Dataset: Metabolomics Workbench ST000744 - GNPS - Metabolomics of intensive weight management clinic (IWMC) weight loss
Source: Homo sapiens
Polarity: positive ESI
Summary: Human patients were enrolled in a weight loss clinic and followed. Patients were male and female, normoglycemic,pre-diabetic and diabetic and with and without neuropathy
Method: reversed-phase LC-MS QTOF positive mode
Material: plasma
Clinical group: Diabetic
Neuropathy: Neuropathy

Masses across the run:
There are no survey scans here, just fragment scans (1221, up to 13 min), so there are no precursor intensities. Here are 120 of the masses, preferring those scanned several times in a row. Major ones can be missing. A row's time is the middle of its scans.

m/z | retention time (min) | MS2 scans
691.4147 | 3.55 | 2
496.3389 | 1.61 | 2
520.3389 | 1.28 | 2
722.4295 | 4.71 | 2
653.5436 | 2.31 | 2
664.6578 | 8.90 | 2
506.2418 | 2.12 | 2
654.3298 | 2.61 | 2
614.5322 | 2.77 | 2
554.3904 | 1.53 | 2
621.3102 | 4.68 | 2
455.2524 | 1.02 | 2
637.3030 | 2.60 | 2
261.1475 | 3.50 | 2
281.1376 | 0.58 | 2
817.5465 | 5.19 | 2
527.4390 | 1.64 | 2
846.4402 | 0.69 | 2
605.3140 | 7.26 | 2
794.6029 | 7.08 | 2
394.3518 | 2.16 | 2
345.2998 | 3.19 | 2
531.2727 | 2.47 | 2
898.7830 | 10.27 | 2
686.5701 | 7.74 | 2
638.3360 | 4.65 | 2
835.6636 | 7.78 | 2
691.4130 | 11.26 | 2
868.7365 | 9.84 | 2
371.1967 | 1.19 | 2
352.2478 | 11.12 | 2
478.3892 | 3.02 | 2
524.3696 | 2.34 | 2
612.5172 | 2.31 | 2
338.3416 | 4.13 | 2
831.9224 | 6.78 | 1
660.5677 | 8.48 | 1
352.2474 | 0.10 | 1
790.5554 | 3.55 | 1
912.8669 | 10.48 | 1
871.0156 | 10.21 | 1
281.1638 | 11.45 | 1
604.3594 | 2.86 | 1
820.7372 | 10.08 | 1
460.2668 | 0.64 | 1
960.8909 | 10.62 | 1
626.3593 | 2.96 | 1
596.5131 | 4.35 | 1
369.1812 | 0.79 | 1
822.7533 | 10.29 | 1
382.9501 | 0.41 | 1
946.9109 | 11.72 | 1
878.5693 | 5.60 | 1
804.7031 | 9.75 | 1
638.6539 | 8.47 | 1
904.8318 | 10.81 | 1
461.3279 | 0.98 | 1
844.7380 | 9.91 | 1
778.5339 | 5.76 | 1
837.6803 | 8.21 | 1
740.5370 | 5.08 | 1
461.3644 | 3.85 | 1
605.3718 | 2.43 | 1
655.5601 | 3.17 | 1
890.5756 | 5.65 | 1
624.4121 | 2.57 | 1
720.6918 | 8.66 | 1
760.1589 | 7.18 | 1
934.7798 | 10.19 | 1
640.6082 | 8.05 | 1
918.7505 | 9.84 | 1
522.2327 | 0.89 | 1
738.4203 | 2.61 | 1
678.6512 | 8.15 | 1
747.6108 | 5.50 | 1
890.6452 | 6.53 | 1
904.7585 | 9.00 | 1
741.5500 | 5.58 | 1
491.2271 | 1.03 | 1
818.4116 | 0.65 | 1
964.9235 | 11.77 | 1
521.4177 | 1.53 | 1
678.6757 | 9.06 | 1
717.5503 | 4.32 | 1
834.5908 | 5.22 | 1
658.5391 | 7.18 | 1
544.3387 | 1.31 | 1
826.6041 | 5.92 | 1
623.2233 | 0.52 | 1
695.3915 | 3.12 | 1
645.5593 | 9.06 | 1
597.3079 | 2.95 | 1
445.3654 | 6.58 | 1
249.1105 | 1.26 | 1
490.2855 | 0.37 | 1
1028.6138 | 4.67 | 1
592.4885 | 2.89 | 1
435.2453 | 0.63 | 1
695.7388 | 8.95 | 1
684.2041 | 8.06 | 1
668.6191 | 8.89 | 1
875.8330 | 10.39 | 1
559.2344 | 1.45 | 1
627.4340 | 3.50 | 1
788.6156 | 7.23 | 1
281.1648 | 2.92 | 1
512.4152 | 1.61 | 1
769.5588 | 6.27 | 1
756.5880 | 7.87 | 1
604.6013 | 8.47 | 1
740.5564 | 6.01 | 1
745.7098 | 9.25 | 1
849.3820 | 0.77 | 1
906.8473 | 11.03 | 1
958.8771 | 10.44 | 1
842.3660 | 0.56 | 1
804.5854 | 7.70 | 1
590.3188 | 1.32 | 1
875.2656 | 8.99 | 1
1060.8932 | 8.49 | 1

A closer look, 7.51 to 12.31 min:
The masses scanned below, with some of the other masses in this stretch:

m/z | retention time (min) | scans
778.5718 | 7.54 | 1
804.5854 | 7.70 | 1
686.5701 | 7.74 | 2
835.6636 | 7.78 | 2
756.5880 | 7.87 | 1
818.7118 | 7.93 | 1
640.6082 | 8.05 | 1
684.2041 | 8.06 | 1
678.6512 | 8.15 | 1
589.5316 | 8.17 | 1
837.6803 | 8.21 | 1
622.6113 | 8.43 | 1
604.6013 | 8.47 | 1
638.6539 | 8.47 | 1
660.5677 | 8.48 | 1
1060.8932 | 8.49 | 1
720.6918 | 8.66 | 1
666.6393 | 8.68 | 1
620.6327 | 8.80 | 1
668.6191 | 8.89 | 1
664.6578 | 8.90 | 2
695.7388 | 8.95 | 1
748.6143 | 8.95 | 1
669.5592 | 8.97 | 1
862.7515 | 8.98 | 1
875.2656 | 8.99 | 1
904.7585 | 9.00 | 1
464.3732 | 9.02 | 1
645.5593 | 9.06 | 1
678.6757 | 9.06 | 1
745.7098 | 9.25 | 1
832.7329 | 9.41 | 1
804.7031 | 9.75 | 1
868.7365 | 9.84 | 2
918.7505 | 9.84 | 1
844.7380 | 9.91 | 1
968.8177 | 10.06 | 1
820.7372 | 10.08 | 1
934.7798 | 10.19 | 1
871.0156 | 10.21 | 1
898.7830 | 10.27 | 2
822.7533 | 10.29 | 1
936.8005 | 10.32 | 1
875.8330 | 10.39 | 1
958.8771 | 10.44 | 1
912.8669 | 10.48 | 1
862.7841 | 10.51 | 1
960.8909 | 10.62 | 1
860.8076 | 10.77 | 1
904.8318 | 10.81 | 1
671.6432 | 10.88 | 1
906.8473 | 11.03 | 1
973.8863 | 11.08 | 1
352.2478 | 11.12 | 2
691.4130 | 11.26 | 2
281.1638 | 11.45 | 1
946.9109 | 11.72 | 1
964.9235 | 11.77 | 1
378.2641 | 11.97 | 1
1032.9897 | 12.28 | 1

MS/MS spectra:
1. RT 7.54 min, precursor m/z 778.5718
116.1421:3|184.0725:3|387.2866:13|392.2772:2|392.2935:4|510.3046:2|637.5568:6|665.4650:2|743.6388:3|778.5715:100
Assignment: Losses from the precursor: C2H8NO4P to 637.5568. Composition C45H81NO7P+; not identified further.

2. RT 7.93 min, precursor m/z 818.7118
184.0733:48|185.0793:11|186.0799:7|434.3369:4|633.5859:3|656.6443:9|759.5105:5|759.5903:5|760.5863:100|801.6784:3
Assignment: Best ion formula, uncertain: C46H97N3O6P+. Another ion of the same compound would help confirm this.

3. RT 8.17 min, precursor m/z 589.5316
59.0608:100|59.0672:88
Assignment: Best ion formula, uncertain: C37H69N2O3+. Another ion of the same compound would help confirm this. Confidence 0.74.

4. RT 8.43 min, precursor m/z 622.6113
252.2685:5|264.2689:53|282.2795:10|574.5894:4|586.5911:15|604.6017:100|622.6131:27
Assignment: Cer 18:1;O2/22:0, C40H79NO3, [M+H]+; ceramide by its class-specific fragments.

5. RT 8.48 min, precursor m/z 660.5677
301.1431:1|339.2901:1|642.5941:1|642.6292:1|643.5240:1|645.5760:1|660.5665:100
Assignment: Elutes with scan 4, and the two masses fit one molecule, C40H79NO3, as [M+H]+ there and [M+K]+ here. So this ion is probably C40H79KNO3+.

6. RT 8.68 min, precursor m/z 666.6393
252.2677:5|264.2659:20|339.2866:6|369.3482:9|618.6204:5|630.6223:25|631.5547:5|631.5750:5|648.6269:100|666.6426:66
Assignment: Losses from the precursor: 2 H2O to 630.6223. Likely the lipid Cer 42:1;O3 (C42H83NO4, [M+H]+). A better scan would help confirm this. Confidence 0.75.

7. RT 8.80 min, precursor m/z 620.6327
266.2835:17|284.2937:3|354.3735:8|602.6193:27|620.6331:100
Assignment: Composition C41H82NO2+; not identified further. Confidence 1.00. Class: Sphingolipids.
Chance of each structure for C41H81NO2 [M+H]+:
0.21 CCCCCCCCCCCCCC=CC(O)C(C)NC(=O)CCCCCCCCCCCCCCCCCCCCCC (in silico)
0.79 none of these

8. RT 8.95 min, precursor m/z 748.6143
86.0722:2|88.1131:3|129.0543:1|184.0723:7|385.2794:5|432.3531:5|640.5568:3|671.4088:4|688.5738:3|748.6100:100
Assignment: Low-mass fragments fit 88.1131 C5H14N+.

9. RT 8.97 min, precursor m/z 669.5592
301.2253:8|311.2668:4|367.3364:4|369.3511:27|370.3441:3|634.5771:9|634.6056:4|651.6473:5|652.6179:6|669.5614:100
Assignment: Best ion formula, uncertain: C47H73O2+. A better scan would help confirm this.

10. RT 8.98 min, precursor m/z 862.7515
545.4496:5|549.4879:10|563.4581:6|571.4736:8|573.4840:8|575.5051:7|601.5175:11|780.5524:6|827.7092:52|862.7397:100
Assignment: Best ion formula, uncertain: C53H100NO7+.

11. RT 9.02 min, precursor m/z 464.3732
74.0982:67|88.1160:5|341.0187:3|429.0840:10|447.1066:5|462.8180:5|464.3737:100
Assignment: Best ion formula, uncertain: C28H50NO4+. A better scan would help confirm this.

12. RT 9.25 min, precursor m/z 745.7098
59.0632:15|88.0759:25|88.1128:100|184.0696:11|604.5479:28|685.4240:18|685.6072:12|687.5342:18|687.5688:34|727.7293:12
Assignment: Low-mass fragments fit 88.1128 C5H14N+, 88.0759 C4H10NO+.

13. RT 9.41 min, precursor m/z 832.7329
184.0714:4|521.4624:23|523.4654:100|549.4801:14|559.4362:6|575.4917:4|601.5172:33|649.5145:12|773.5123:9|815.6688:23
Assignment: Best ion formula, uncertain: C52H98NO6+. A better scan would help confirm this.

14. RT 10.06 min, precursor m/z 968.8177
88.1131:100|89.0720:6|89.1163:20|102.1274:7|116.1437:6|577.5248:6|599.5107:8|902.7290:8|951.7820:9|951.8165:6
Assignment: Low-mass fragments fit 116.1437 C7H18N+, 102.1274 C6H16N+.

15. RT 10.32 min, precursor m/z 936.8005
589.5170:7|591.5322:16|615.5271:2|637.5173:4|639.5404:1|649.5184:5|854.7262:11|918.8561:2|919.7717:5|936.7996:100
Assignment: Composition C60H106NO6+; not identified further. Confidence 0.99. Class: Glycerolipids.

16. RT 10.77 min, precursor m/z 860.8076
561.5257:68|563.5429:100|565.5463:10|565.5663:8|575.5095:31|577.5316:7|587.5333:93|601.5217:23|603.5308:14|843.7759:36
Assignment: Best ion formula, uncertain: C55H106NO5+. Another ion of the same compound would help confirm this.

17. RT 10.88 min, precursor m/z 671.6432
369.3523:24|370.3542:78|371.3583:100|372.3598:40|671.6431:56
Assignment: Best ion formula, uncertain: C44H83N2O2+. Another ion of the same compound would help confirm this.

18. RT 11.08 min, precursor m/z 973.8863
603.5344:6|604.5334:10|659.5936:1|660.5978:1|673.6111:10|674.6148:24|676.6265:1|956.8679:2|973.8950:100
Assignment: Best ion formula, uncertain: C61H117N2O6+. Another ion of the same compound would help confirm this. Confidence 0.89.

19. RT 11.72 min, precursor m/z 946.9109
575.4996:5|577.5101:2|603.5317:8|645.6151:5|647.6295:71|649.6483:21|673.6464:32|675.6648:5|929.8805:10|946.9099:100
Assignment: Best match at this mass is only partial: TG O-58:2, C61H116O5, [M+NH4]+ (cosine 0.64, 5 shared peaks).

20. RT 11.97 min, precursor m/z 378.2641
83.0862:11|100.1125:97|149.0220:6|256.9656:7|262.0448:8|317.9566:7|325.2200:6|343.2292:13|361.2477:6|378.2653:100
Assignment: Losses from the precursor: H2O + NH3 to 343.2292. Low-mass fragments fit 100.1125 C6H14N+, 83.0862 C6H11+. Tentative formulas, best first: C22H36NO4+, score 0.41.

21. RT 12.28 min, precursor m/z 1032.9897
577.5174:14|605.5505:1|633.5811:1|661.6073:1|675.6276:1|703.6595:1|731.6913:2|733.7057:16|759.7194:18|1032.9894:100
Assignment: Composition C66H130NO6+; not identified further. Confidence 0.92.

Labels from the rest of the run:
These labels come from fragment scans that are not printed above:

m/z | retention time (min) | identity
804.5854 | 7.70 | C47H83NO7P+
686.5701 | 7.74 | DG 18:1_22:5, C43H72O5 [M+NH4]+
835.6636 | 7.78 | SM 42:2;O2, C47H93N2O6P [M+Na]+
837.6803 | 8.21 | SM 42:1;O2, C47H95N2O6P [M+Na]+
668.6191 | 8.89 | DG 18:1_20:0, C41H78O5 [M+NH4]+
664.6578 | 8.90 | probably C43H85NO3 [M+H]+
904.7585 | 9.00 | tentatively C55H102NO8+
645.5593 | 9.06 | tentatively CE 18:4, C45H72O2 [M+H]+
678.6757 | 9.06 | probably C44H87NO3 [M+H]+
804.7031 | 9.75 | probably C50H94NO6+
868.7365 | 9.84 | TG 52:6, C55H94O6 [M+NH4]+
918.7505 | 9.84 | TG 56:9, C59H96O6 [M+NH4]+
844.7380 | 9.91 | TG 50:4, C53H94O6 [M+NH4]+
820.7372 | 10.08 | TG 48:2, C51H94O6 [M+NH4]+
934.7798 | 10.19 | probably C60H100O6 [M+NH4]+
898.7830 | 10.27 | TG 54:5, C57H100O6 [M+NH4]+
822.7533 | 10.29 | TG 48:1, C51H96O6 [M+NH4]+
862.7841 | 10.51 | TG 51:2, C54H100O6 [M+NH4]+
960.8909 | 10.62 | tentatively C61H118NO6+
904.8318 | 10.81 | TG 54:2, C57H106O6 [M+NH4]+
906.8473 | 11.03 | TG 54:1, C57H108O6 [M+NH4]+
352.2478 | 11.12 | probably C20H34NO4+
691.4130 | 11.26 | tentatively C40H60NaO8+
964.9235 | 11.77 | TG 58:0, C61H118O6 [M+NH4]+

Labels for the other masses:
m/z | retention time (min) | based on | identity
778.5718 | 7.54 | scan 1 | probably C45H81NO7P+
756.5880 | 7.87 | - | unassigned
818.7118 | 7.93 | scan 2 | tentatively C46H97N3O6P+
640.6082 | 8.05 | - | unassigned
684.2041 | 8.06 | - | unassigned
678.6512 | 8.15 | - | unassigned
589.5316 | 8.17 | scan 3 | tentatively C37H69N2O3+
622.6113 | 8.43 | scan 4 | Cer 18:1;O2/22:0, C40H79NO3 [M+H]+
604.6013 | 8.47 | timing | probably [M+H-H2O]+ of the molecule that gives 622.6113 (Cer 18:1;O2/22:0)
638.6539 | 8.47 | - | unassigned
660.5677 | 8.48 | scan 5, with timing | probably [M+K]+ of the molecule that gives 622.6113 (Cer 18:1;O2/22:0)
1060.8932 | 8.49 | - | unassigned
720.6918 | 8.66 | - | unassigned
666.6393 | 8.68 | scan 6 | likely Cer 42:1;O3, C42H83NO4 [M+H]+
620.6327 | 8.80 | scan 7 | C41H82NO2+
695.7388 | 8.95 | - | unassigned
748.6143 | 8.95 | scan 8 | unassigned
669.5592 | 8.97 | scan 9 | tentatively C47H73O2+
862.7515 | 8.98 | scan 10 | tentatively C53H100NO7+
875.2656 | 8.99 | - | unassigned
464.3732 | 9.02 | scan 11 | tentatively C28H50NO4+
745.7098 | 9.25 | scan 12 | unassigned
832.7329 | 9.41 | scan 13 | tentatively C52H98NO6+
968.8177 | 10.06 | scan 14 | unassigned
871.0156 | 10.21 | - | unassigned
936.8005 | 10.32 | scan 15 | C60H106NO6+
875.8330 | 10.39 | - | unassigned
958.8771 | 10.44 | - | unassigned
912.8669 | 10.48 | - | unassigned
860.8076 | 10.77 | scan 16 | tentatively C55H106NO5+
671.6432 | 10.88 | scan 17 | tentatively C44H83N2O2+
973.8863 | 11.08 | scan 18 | tentatively C61H117N2O6+
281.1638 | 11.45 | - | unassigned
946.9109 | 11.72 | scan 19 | unassigned
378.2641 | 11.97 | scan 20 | unassigned
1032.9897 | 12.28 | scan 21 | C66H130NO6+

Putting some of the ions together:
- At 8.43 min, 3 masses probably come from one molecule, Cer 18:1;O2/22:0 (C40H79NO3): 622.6113 [M+H]+, 660.5677 [M+K]+ and 604.6013 [M+H-H2O]+.